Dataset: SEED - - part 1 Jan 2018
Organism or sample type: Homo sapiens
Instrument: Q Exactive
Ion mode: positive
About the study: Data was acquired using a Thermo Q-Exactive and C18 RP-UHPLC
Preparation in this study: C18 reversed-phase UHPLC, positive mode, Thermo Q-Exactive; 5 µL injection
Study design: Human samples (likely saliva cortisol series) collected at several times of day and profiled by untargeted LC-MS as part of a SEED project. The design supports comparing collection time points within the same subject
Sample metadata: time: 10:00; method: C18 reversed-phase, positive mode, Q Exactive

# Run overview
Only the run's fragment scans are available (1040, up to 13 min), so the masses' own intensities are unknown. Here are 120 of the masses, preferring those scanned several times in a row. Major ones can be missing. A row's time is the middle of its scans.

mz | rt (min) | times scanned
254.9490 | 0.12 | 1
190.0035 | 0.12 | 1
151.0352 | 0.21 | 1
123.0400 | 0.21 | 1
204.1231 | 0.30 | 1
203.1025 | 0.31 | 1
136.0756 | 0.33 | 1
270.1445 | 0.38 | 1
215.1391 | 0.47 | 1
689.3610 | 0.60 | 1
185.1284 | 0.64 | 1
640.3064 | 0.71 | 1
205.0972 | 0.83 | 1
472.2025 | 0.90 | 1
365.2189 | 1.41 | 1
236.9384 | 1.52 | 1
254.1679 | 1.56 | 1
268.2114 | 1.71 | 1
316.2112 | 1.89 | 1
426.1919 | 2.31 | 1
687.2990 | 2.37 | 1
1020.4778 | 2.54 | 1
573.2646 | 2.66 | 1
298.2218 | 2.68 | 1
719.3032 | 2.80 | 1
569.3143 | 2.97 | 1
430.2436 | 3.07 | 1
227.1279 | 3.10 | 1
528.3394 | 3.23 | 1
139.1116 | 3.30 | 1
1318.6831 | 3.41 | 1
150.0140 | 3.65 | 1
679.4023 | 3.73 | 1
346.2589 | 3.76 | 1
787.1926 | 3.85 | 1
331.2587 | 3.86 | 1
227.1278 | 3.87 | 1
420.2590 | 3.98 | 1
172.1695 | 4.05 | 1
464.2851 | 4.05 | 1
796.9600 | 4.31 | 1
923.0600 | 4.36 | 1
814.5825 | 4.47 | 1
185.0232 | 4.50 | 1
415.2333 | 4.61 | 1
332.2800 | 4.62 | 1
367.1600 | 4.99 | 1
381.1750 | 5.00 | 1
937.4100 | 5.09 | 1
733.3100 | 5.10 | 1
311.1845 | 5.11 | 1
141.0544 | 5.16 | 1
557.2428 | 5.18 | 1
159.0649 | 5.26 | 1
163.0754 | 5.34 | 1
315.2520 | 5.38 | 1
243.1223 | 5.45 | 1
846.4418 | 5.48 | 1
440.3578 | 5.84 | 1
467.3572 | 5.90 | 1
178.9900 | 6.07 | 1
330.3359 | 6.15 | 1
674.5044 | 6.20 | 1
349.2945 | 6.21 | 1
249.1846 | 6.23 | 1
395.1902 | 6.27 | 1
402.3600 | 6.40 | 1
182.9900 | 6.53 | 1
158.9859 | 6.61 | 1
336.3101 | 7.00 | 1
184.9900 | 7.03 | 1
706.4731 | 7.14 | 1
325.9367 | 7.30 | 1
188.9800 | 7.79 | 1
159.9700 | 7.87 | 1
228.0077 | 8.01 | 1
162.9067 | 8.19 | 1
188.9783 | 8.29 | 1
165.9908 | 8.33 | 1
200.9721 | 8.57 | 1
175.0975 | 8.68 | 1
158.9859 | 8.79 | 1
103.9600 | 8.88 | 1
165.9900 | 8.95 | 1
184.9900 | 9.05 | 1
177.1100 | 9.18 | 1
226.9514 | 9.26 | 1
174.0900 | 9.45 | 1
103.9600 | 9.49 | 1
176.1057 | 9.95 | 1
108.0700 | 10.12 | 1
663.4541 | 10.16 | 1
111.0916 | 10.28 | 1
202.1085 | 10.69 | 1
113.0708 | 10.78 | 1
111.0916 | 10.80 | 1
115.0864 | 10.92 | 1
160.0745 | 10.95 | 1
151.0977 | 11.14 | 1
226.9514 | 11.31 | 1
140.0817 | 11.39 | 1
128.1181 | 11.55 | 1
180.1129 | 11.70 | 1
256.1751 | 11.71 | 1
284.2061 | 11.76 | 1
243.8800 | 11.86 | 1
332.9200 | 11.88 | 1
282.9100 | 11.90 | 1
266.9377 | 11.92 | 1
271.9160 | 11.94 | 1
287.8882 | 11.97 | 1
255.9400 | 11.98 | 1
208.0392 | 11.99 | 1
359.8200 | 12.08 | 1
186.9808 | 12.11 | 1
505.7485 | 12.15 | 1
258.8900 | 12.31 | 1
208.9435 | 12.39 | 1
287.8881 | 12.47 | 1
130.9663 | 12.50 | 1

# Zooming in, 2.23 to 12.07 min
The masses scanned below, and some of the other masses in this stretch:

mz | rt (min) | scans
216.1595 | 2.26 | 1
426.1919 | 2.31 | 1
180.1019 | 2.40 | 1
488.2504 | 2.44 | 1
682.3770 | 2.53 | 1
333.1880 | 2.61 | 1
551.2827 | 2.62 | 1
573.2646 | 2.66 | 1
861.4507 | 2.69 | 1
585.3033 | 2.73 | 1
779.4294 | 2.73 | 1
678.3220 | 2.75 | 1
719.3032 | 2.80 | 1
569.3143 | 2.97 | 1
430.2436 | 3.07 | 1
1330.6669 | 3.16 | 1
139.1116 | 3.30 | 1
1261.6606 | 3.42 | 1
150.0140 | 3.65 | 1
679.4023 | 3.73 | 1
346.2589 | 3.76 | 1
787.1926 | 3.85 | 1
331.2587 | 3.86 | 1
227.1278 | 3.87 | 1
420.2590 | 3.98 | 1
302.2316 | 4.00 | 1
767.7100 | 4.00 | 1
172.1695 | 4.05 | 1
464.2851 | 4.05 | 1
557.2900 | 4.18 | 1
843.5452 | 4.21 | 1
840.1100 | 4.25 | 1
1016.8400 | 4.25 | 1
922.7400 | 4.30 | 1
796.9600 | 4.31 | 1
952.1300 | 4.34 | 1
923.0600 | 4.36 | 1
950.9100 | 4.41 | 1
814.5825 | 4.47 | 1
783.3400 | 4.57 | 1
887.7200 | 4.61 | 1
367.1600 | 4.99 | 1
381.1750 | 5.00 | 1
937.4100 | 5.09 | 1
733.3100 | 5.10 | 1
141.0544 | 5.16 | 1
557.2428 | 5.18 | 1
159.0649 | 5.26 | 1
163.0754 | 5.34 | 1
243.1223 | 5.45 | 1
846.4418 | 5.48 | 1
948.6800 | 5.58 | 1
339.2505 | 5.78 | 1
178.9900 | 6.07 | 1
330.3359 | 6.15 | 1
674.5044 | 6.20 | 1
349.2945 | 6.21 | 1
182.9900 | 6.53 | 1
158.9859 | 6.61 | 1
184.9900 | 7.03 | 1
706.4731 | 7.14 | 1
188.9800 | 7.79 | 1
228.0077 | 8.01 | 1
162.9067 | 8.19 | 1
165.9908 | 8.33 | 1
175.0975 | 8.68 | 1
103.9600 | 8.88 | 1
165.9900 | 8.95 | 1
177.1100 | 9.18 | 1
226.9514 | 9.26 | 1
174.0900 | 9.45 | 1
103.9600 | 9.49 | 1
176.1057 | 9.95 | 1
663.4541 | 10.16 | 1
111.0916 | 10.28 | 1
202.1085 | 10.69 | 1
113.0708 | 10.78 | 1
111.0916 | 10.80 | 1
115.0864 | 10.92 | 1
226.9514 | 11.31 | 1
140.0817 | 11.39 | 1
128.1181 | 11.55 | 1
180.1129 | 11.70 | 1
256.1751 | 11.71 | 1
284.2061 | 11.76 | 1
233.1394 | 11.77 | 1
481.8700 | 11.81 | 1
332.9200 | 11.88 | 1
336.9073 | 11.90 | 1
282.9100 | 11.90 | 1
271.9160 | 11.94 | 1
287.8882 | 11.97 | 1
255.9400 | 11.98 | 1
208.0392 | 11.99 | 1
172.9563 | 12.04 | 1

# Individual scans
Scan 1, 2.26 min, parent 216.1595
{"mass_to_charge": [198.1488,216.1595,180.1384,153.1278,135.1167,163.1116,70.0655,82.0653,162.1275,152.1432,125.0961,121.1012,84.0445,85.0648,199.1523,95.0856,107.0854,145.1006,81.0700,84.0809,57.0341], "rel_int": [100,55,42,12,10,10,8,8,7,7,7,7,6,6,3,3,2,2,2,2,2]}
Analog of swainsonine (OC1CN2CCCC(O)C2C1O); mass difference +42.0470, +C3H6. 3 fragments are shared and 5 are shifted. So [M+H]+ of C11H21NO3. The formula is firmer than the structure.
Peak formulas, by exact mass: 70.0655 = C4H8N+ (loss of C7H14O3) | 81.0700 = C6H9+ (loss of C5H13NO3) | 82.0653 = C5H8N+ (loss of C6H14O3) | 84.0809 = C5H10N+ (loss of C6H12O3) | 121.1012 = C9H13+ | 135.1167 = C10H15+ | 152.1432 = C10H18N+ (loss of CH2O2 + H2O) | 162.1275 = C11H16N+ (loss of 3 H2O) | 180.1384 = C11H18NO+ (loss of 2 H2O) | 198.1488 = C11H20NO2+ (loss of H2O) | 216.1595 = precursor

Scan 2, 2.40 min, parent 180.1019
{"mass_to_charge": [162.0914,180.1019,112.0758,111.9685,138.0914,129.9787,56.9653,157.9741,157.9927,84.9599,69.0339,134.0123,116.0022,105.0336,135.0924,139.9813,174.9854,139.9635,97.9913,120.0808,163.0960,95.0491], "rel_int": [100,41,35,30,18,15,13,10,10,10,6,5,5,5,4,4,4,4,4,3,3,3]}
The ion is C10H14NO2+.
Peak formulas, by exact mass: 69.0339 = C4H5O+ (loss of C6H9NO) | 105.0336 = C7H5O+ (loss of C3H9NO) | 112.0758 = C6H10NO+ (loss of C4H4O) | 138.0914 = C8H12NO+ (loss of C2H2O) | 162.0914 = C10H12NO+ (loss of H2O) | 180.1019 = precursor

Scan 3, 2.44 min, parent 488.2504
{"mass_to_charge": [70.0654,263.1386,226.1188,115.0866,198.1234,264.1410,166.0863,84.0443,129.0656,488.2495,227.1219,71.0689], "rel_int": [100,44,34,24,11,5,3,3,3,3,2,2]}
The ion is C24H34N5O6+. Class: Polypeptides.
Peak formulas, by exact mass: 70.0654 = C4H8N+ | 115.0866 = C5H11N2O+ | 198.1234 = C9H16N3O2+ | 226.1188 = C10H16N3O3+ | 263.1386 = C14H19N2O3+ | 488.2495 = precursor

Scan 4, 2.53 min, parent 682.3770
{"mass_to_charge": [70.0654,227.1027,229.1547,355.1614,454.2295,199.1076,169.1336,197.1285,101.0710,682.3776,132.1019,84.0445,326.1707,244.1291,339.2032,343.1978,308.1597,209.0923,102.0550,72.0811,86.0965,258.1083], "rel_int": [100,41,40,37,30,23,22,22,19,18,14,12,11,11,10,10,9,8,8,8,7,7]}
Likely formula C31H51N7O10 ([M+H]+, ion C31H52N7O10+). Class: Carboxylic acids and derivatives.
Peak formulas, by exact mass: 70.0654 = C4H8N+ | 72.0811 = C4H10N+ | 84.0445 = C4H6NO+ | 86.0965 = C5H12N+ | 101.0710 = C4H9N2O+ | 102.0550 = C4H8NO2+ | 132.1019 = C6H14NO2+ | 169.1336 = C9H17N2O+ | 197.1285 = C10H17N2O2+ | 199.1076 = C9H15N2O3+ | 209.0923 = C10H13N2O3+ | 227.1027 = C10H15N2O4+ | 229.1547 = C11H21N2O3+ | 244.1291 = C10H18N3O4+ | 258.1083 = C10H16N3O5+ | 308.1597 = C15H22N3O4+ | 339.2032 = C16H27N4O4+ | 454.2295 = C20H32N5O7+ | 682.3776 = precursor

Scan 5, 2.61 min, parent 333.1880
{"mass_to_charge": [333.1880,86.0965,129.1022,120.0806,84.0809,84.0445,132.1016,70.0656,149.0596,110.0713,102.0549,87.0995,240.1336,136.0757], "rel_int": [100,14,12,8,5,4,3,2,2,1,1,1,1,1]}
By mass alone: 129.1022 C6H13N2O+, 120.0806 C8H10N+, 110.0713 C5H8N3+, 102.0549 C4H8NO2+, 86.0965 C5H12N+, 84.0809 C5H10N+, 84.0445 C4H6NO+, 70.0656 C4H8N+. Tentative formulas, best first: C12H25N6O5+ 0.20. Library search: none.

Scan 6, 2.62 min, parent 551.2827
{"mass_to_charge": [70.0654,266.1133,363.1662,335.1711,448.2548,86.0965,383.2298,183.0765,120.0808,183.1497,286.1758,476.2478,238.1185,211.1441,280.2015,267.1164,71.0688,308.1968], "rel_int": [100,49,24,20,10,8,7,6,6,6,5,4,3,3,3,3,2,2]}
Likely formula C25H38N6O8 ([M+H]+, ion C25H39N6O8+). Class: Polypeptides.
Peak formulas, by exact mass: 70.0654 = C4H8N+ | 86.0965 = C5H12N+ | 120.0808 = C8H10N+ | 183.0765 = C8H11N2O3+ | 183.1497 = C10H19N2O+ | 266.1133 = C12H16N3O4+ | 286.1758 = C13H24N3O4+ | 363.1662 = C17H23N4O5+ (loss of C8H16N2O3) | 383.2298 = C18H31N4O5+ (loss of C7H8N2O3) | 448.2548 = C22H34N5O5+ (loss of C3H5NO3)

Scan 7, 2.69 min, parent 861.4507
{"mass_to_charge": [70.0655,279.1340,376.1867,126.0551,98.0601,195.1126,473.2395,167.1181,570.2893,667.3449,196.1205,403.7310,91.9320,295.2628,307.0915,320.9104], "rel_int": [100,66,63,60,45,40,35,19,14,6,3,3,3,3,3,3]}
Likely formula C44H60N8O10 ([M+H]+, ion C44H61N8O10+).
Peak formulas, by exact mass: 70.0655 = C4H8N+ | 98.0601 = C5H8NO+ | 126.0551 = C6H8NO2+ | 167.1181 = C9H15N2O+ | 195.1126 = C10H15N2O2+ | 570.2893 = C24H40N7O9+
Chance of each structure for C44H60N8O10 [M+H]+: O=C(O)C(Cc1ccc(O)cc1)NC(=O)C1CCCN1C(=O)C1CCCN1C(=O)C1CCCN1C(=O)C1CCCN1C(=O)C1CCCN1C(=O)C1CCCN1C(=O)C1CCCN1 (in silico): 0.22 | not listed: 0.78

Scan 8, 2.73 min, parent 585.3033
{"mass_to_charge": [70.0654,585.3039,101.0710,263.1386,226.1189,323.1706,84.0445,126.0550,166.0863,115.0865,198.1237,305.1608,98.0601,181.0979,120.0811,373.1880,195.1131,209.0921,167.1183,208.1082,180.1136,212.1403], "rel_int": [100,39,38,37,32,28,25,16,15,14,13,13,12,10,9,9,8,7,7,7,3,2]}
Likely formula C29H40N6O7 ([M+H]+, ion C29H41N6O7+). Class: Polypeptides.
Peak formulas, by exact mass: 70.0654 = C4H8N+ | 84.0445 = C4H6NO+ | 98.0601 = C5H8NO+ | 101.0710 = C4H9N2O+ | 115.0865 = C5H11N2O+ | 120.0811 = C8H10N+ | 126.0550 = C6H8NO2+ | 166.0863 = C9H12NO2+ | 167.1183 = C9H15N2O+ | 181.0979 = C9H13N2O2+ | 195.1131 = C10H15N2O2+ | 198.1237 = C9H16N3O2+ | 208.1082 = C10H14N3O2+ | 209.0921 = C10H13N2O3+ | 226.1189 = C10H16N3O3+ | 263.1386 = C14H19N2O3+ | 323.1706 = C15H23N4O4+ | 373.1880 = C19H25N4O4+ | 585.3039 = precursor
Chance of each structure for C29H40N6O7 [M+H]+: NC(=O)CCC(NC(=O)C1CCCN1C(=O)C1CCCN1)C(=O)N1CCCC1C(=O)NC(Cc1ccccc1)C(=O)O (in silico): 0.22 | not listed: 0.78

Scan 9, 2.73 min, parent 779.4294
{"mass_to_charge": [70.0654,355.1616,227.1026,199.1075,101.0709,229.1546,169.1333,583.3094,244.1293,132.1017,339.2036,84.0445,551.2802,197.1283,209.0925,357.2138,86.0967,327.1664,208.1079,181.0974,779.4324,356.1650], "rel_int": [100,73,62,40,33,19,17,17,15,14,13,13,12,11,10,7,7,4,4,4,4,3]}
Likely formula C36H58N8O11 ([M+H]+, ion C36H59N8O11+).
Peak formulas, by exact mass: 70.0654 = C4H8N+ | 84.0445 = C4H6NO+ | 86.0967 = C5H12N+ | 101.0709 = C4H9N2O+ | 132.1017 = C6H14NO2+ | 169.1333 = C9H17N2O+ | 197.1283 = C10H17N2O2+ | 199.1075 = C9H15N2O3+ | 209.0925 = C10H13N2O3+ | 227.1026 = C10H15N2O4+ | 229.1546 = C11H21N2O3+ | 779.4324 = precursor

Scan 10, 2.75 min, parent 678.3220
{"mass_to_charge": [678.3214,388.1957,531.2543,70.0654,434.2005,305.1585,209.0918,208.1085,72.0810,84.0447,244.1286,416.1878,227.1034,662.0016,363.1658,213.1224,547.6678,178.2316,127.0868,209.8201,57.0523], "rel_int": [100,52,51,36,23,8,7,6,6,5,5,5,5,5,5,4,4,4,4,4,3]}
Likely formula C32H45N7O8 ([M+Na]+, ion C32H45N7NaO8+).
Peak formulas, by exact mass: 70.0654 = C4H8N+ | 72.0810 = C4H10N+ | 84.0447 = C4H6NO+ | 127.0868 = C6H11N2O+ | 208.1085 = C10H14N3O2+ | 209.0918 = C10H13N2O3+ | 363.1658 = C17H23N4O5+ | 678.3214 = precursor

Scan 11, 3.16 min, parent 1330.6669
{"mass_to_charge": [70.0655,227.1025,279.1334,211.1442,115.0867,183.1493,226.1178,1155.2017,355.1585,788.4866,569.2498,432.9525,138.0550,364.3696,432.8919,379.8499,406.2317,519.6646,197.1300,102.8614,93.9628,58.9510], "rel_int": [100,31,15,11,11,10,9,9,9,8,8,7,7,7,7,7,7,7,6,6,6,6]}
By mass alone: 138.0550 C7H8NO2+, 115.0867 C5H11N2O+, 70.0655 C4H8N+. No confident formula. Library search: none.

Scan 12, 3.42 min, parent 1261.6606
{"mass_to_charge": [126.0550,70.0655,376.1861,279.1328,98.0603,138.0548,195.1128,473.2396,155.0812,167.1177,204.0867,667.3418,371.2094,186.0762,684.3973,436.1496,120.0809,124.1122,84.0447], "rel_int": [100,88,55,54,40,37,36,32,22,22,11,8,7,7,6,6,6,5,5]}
Ion formula probably C65H89N12O14+.
Peak formulas, by exact mass: 70.0655 = C4H8N+ | 84.0447 = C4H6NO+ | 98.0603 = C5H8NO+ | 120.0809 = C8H10N+ | 124.1122 = C8H14N+ | 126.0550 = C6H8NO2+ | 138.0548 = C7H8NO2+ | 155.0812 = C7H11N2O2+ | 167.1177 = C9H15N2O+ | 186.0762 = C8H12NO4+ | 195.1128 = C10H15N2O2+ | 204.0867 = C8H14NO5+ | 376.1861 = C19H26N3O5+

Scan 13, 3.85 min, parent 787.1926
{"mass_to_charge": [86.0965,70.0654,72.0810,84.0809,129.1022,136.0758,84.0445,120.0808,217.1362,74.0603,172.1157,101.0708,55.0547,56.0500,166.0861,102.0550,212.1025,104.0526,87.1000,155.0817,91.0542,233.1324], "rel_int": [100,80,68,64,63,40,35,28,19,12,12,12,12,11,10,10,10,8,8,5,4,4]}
By mass alone: 136.0758 C8H10NO+, 129.1022 C6H13N2O+, 120.0808 C8H10N+, 102.0550 C4H8NO2+, 101.0708 C4H9N2O+, 86.0965 C5H12N+, 84.0809 C5H10N+, 84.0445 C4H6NO+, 74.0603 C3H8NO+, 72.0810 C4H10N+, 70.0654 C4H8N+, 56.0500 C3H6N+, 55.0547 C4H7+. No confident formula. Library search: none.

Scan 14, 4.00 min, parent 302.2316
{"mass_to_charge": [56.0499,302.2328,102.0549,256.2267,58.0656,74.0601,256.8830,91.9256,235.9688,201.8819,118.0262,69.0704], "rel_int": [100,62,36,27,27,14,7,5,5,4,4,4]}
Neutral losses: CH2O2 to 256.2267. Tentative formulas, best first: C16H32NO4+ 0.83. Top candidate: [M+H]+ of C16H31NO4. Under C16H32NO4+: assigned ions: 256.2267 C15H30NO2+, 102.0549 C4H8NO2+, 74.0601 C3H8NO+, 58.0656 C3H8N+, 56.0499 C3H6N+. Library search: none.

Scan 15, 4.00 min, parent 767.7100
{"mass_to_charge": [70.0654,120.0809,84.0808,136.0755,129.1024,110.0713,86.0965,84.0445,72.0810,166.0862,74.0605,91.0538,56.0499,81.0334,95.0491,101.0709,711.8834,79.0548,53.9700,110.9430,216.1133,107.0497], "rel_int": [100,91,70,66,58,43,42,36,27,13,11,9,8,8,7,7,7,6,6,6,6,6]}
By mass alone: 129.1024 C6H13N2O+, 120.0809 C8H10N+, 110.0713 C5H8N3+, 107.0497 C7H7O+, 101.0709 C4H9N2O+, 95.0491 C6H7O+, 91.0538 C7H7+, 86.0965 C5H12N+, 84.0808 C5H10N+, 84.0445 C4H6NO+, 81.0334 C5H5O+, 79.0548 C6H7+, 74.0605 C3H8NO+, 72.0810 C4H10N+, 70.0654 C4H8N+, 56.0499 C3H6N+. No confident formula. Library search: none.

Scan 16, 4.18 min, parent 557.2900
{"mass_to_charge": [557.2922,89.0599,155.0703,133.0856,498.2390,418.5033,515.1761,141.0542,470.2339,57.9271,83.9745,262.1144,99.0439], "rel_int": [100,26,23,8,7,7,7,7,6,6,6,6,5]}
Tentatively OCCOCCOCCOCCOCCOCCOCCOCCOCCOCCOc1ccccc1 (C26H46O11, [M+Na]+). Class: Phenol ethers. This ion alone may not settle the call.
Peak formulas, by exact mass: 89.0599 = C4H9O2+ | 99.0439 = C5H7O2+ | 133.0856 = C6H13O3+ | 141.0542 = C7H9O3+ | 155.0703 = C8H11O3+ | 557.2922 = precursor

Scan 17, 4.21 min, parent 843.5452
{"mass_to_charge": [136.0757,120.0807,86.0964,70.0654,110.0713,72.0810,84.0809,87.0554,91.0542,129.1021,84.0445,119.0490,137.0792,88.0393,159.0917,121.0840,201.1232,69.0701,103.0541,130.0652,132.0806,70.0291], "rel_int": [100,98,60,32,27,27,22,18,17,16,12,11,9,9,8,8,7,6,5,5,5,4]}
By mass alone: 159.0917 C10H11N2+, 136.0757 C8H10NO+, 120.0807 C8H10N+, 110.0713 C5H8N3+, 103.0541 C8H7+, 91.0542 C7H7+, 88.0393 C3H6NO2+, 87.0554 C3H7N2O+, 86.0964 C5H12N+, 84.0809 C5H10N+, 84.0445 C4H6NO+, 72.0810 C4H10N+, 70.0654 C4H8N+, 69.0701 C5H9+. No confident formula. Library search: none.

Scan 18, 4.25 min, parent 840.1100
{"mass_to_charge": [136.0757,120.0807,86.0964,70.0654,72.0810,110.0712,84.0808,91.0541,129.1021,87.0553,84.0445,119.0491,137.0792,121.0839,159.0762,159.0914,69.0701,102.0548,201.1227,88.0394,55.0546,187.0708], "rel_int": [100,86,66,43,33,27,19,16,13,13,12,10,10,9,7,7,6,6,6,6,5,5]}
By mass alone: 159.0914 C10H11N2+, 159.0762 C6H11N2O3+, 136.0757 C8H10NO+, 120.0807 C8H10N+, 110.0712 C5H8N3+, 102.0548 C4H8NO2+, 91.0541 C7H7+, 88.0394 C3H6NO2+, 87.0553 C3H7N2O+, 86.0964 C5H12N+, 84.0808 C5H10N+, 84.0445 C4H6NO+, 72.0810 C4H10N+, 70.0654 C4H8N+, 69.0701 C5H9+, 55.0546 C4H7+. No confident formula. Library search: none.

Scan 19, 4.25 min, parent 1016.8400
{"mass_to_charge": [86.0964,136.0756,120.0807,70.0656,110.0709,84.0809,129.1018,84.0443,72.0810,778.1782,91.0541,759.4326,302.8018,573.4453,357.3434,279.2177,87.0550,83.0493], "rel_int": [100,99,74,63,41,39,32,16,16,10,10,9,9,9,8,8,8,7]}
By mass alone: 120.0807 C8H10N+, 110.0709 C5H8N3+, 91.0541 C7H7+, 87.0550 C3H7N2O+, 86.0964 C5H12N+, 84.0809 C5H10N+, 84.0443 C4H6NO+, 83.0493 C5H7O+, 72.0810 C4H10N+, 70.0656 C4H8N+. No confident formula. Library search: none.

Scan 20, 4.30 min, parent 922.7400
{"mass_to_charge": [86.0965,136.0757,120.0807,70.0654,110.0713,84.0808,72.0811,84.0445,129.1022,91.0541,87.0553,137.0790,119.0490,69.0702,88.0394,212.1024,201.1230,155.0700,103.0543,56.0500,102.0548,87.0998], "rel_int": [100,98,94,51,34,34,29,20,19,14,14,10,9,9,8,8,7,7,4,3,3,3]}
By mass alone: 136.0757 C8H10NO+, 129.1022 C6H13N2O+, 120.0807 C8H10N+, 110.0713 C5H8N3+, 91.0541 C7H7+, 88.0394 C3H6NO2+, 87.0553 C3H7N2O+, 86.0965 C5H12N+, 84.0808 C5H10N+, 84.0445 C4H6NO+, 72.0811 C4H10N+, 70.0654 C4H8N+, 69.0702 C5H9+. No confident formula. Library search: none.

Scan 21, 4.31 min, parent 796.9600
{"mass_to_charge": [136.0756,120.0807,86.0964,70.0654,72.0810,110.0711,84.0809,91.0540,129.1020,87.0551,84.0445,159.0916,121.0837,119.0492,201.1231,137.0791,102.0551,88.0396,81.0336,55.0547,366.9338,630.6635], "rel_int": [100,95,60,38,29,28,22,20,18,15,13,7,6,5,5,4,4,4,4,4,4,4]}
By mass alone: 159.0916 C10H11N2+, 120.0807 C8H10N+, 110.0711 C5H8N3+, 91.0540 C7H7+, 87.0551 C3H7N2O+, 86.0964 C5H12N+, 84.0809 C5H10N+, 84.0445 C4H6NO+, 72.0810 C4H10N+, 70.0654 C4H8N+. No confident formula. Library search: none.

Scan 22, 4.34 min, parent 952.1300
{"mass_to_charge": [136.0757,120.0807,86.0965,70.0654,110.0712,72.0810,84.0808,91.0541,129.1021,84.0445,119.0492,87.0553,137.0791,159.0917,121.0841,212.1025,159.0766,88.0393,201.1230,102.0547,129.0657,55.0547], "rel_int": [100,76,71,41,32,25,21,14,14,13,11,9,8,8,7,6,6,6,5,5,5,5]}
By mass alone: 159.0917 C10H11N2+, 159.0766 C6H11N2O3+, 136.0757 C8H10NO+, 120.0807 C8H10N+, 110.0712 C5H8N3+, 102.0547 C4H8NO2+, 91.0541 C7H7+, 88.0393 C3H6NO2+, 87.0553 C3H7N2O+, 86.0965 C5H12N+, 84.0808 C5H10N+, 84.0445 C4H6NO+, 72.0810 C4H10N+, 70.0654 C4H8N+. No confident formula. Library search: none.

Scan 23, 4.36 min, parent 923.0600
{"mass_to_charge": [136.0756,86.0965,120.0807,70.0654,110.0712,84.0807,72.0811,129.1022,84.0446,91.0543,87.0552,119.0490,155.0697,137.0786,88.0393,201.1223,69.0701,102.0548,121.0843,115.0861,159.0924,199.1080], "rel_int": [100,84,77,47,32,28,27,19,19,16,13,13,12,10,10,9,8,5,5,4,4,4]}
By mass alone: 136.0756 C8H10NO+, 129.1022 C6H13N2O+, 120.0807 C8H10N+, 110.0712 C5H8N3+, 102.0548 C4H8NO2+, 91.0543 C7H7+, 88.0393 C3H6NO2+, 87.0552 C3H7N2O+, 86.0965 C5H12N+, 84.0807 C5H10N+, 84.0446 C4H6NO+, 72.0811 C4H10N+, 70.0654 C4H8N+, 69.0701 C5H9+. No confident formula. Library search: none.

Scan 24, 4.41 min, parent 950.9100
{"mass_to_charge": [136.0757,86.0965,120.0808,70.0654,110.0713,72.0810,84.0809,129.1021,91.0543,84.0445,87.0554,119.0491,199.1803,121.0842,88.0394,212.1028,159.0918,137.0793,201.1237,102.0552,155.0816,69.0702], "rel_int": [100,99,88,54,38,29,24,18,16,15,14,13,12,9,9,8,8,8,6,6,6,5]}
By mass alone: 159.0918 C10H11N2+, 155.0816 C7H11N2O2+, 136.0757 C8H10NO+, 120.0808 C8H10N+, 110.0713 C5H8N3+, 102.0552 C4H8NO2+, 91.0543 C7H7+, 88.0394 C3H6NO2+, 87.0554 C3H7N2O+, 86.0965 C5H12N+, 84.0809 C5H10N+, 84.0445 C4H6NO+, 72.0810 C4H10N+, 70.0654 C4H8N+, 69.0702 C5H9+. No confident formula. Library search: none.

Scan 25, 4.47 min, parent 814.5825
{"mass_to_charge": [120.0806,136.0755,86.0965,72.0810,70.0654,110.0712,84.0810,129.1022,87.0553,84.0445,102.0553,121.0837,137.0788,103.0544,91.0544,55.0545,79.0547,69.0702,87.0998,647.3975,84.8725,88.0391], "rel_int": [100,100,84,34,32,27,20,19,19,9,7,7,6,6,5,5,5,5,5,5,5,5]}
By mass alone: 129.1022 C6H13N2O+, 120.0806 C8H10N+, 110.0712 C5H8N3+, 103.0544 C8H7+, 102.0553 C4H8NO2+, 91.0544 C7H7+, 87.0553 C3H7N2O+, 86.0965 C5H12N+, 84.0810 C5H10N+, 84.0445 C4H6NO+, 79.0547 C6H7+, 72.0810 C4H10N+, 70.0654 C4H8N+, 69.0702 C5H9+, 55.0545 C4H7+. No confident formula. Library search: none.

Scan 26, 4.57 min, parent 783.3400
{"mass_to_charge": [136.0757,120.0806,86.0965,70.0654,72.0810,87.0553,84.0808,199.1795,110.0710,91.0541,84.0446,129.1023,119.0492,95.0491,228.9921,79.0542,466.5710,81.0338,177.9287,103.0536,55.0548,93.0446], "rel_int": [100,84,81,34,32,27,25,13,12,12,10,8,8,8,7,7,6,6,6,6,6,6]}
By mass alone: 136.0757 C8H10NO+, 129.1023 C6H13N2O+, 120.0806 C8H10N+, 110.0710 C5H8N3+, 103.0536 C8H7+, 95.0491 C6H7O+, 93.0446 C5H5N2+, 91.0541 C7H7+, 87.0553 C3H7N2O+, 86.0965 C5H12N+, 84.0808 C5H10N+, 84.0446 C4H6NO+, 81.0338 C5H5O+, 79.0542 C6H7+, 72.0810 C4H10N+, 70.0654 C4H8N+, 55.0548 C4H7+. No confident formula. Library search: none.

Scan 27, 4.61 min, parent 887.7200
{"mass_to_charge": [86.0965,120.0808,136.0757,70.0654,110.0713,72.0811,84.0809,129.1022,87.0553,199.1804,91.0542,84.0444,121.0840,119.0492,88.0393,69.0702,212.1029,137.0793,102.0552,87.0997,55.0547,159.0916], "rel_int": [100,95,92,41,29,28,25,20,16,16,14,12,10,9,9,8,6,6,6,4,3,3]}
By mass alone: 136.0757 C8H10NO+, 129.1022 C6H13N2O+, 120.0808 C8H10N+, 110.0713 C5H8N3+, 102.0552 C4H8NO2+, 91.0542 C7H7+, 88.0393 C3H6NO2+, 87.0553 C3H7N2O+, 86.0965 C5H12N+, 84.0809 C5H10N+, 84.0444 C4H6NO+, 72.0811 C4H10N+, 70.0654 C4H8N+, 69.0702 C5H9+. No confident formula. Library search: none.

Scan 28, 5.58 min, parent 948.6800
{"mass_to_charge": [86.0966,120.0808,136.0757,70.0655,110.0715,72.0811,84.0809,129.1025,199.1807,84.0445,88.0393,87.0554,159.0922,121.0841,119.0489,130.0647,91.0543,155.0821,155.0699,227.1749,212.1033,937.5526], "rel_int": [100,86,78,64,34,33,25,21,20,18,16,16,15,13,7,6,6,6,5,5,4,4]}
By mass alone: 159.0922 C10H11N2+, 136.0757 C8H10NO+, 130.0647 C9H8N+, 129.1025 C6H13N2O+, 120.0808 C8H10N+, 91.0543 C7H7+, 88.0393 C3H6NO2+, 87.0554 C3H7N2O+, 86.0966 C5H12N+, 84.0809 C5H10N+, 84.0445 C4H6NO+, 72.0811 C4H10N+, 70.0655 C4H8N+. No confident formula. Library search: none.

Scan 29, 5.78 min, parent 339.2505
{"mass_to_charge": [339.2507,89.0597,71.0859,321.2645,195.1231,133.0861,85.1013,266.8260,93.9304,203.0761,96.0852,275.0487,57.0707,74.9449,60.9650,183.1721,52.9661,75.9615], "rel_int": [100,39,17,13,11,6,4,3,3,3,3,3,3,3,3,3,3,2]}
[M+Na]+ of C18H36O4; a weak lead is 9,10-Dihydroxystearic acid, CCCCCCCCC(O)C(O)CCCCCCCC(=O)O or something close to it. This ion alone may not settle the call.
Peak formulas, by exact mass: 57.0707 = C4H9+ | 71.0859 = C5H11+ | 85.1013 = C6H13+ | 339.2507 = precursor

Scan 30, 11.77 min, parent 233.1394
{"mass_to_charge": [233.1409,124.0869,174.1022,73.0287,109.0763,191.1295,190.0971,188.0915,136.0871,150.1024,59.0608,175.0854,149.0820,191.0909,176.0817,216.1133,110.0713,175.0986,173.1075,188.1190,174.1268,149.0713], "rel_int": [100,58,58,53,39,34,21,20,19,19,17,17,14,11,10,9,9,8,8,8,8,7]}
Ion formula probably C12H17N4O+. This ion alone may not settle the call.
Peak formulas, by exact mass: 59.0608 = C2H7N2+ (loss of C10H10N2O) | 109.0763 = C6H9N2+ (loss of C6H8N2O) | 110.0713 = C5H8N3+ (loss of C7H9NO) | 124.0869 = C6H10N3+ (loss of C6H7NO) | 136.0871 = C7H10N3+ (loss of C5H7NO) | 149.0713 = C8H9N2O+ (loss of C4H8N2) | 149.0820 = C7H9N4+ (loss of C5H8O) | 150.1024 = C8H12N3+ (loss of C4H5NO) | 173.1075 = C11H13N2+ (loss of CH4N2O) | 174.1022 = C10H12N3+ (loss of C2H5NO) | 175.0986 = C9H11N4+ (loss of C3H6O) | 176.0817 = C9H10N3O+ (loss of C3H7N) | 188.1190 = C11H14N3+ (loss of CH3NO) | 190.0971 = C10H12N3O+ (loss of C2H5N) | 191.1295 = C10H15N4+ (loss of C2H2O) | 216.1133 = C12H14N3O+ (loss of NH3) | 233.1409 = precursor

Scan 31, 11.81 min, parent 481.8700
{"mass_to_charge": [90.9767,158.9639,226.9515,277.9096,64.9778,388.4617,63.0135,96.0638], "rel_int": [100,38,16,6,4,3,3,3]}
Likely inorganic or metal-containing ion.

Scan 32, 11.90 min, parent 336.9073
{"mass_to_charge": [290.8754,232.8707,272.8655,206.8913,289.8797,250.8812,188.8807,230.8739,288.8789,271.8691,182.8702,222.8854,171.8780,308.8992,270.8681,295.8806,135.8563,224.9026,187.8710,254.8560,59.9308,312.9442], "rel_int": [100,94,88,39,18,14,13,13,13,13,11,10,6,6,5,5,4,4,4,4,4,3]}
Likely inorganic or metal-containing ion.

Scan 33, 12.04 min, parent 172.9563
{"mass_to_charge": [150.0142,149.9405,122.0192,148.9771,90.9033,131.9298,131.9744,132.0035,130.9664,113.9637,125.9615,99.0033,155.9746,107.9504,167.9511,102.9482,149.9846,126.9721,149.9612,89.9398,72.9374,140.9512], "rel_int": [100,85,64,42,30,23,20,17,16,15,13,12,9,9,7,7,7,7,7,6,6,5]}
Likely inorganic or metal-containing ion.

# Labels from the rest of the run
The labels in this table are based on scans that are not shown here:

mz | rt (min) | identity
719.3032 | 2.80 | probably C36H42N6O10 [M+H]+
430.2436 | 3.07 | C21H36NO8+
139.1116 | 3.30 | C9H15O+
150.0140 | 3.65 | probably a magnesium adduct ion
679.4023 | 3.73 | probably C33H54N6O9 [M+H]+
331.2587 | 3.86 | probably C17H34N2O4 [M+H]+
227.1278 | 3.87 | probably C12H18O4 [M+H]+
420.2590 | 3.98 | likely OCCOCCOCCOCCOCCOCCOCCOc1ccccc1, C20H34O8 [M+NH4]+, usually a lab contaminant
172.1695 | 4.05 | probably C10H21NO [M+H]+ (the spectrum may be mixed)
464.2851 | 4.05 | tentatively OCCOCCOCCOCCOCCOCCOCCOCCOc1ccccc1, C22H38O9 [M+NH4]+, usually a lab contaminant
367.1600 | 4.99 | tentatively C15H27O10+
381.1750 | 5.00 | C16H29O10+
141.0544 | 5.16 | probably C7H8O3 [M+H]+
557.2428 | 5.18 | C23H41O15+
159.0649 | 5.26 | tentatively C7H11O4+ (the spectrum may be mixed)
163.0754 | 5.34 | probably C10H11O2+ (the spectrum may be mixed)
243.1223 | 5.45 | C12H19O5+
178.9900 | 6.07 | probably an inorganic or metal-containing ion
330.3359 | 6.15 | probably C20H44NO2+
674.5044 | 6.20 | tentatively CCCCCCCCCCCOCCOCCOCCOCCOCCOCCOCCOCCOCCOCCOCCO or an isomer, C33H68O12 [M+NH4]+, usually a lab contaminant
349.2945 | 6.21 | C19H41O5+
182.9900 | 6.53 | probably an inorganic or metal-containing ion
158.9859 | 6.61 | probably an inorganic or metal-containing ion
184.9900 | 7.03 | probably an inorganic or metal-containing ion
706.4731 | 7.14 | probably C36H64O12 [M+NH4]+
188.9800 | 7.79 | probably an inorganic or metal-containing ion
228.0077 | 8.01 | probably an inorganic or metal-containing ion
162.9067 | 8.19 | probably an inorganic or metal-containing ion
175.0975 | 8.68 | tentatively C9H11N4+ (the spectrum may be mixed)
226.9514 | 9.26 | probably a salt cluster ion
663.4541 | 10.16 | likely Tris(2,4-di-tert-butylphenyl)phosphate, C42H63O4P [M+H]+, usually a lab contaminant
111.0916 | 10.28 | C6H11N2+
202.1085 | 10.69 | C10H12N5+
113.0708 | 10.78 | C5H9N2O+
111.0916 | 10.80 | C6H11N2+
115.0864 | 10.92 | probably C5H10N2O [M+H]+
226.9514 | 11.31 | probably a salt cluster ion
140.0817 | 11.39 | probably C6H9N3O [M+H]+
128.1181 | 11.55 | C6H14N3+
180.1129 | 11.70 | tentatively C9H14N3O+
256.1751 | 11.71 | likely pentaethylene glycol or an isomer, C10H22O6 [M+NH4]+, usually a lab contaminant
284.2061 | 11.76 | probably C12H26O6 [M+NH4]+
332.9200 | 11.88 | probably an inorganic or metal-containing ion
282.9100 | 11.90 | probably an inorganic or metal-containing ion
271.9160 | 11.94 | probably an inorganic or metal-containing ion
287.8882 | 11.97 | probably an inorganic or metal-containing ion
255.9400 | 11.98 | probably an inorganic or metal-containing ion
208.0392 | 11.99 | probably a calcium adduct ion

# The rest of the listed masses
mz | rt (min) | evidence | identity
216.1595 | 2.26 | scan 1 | probably C11H21NO3 [M+H]+
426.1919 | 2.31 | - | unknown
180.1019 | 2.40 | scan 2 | C10H14NO2+
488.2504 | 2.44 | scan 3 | C24H34N5O6+
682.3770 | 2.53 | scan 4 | probably C31H51N7O10 [M+H]+
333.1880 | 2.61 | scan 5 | unknown
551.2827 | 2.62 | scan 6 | probably C25H38N6O8 [M+H]+
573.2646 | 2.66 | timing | probably [M+Na]+ of the molecule that gives 551.2827 (C25H38N6O8)
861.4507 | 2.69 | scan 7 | probably C44H60N8O10 [M+H]+
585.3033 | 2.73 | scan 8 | probably C29H40N6O7 [M+H]+
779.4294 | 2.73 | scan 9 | probably C36H58N8O11 [M+H]+
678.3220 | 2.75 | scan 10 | probably C32H45N7O8 [M+Na]+
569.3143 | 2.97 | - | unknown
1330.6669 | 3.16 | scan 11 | unknown
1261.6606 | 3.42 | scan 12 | tentatively C65H89N12O14+
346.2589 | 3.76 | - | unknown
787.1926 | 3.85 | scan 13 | unknown
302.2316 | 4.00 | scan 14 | unknown
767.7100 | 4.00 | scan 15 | unknown
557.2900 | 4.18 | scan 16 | tentatively OCCOCCOCCOCCOCCOCCOCCOCCOCCOCCOc1ccccc1, C26H46O11 [M+Na]+, usually a lab contaminant
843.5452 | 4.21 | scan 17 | unknown
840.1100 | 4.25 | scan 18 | unknown
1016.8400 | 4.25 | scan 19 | unknown
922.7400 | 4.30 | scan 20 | unknown
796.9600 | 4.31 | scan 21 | unknown
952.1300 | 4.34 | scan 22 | unknown
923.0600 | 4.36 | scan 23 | unknown
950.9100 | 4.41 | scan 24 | unknown
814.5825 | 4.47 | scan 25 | unknown
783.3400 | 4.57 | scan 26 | unknown
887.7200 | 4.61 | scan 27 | unknown
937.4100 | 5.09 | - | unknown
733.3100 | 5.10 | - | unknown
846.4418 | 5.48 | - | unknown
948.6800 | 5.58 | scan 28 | unknown
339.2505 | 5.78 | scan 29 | tentatively 9,10-Dihydroxystearic acid or an isomer, C18H36O4 [M+Na]+
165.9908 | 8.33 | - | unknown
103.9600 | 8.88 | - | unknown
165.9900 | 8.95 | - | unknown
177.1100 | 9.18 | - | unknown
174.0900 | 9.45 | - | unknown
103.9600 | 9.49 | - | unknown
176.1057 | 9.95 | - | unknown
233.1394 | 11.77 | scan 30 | tentatively C12H17N4O+
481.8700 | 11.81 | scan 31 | probably an inorganic or metal-containing ion
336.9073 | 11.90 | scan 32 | probably an inorganic or metal-containing ion
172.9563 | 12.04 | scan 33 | probably an inorganic or metal-containing ion

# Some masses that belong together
- At 2.62 min, 2 masses probably come from one molecule, C25H38N6O8: 551.2827 [M+H]+ and 573.2646 [M+Na]+.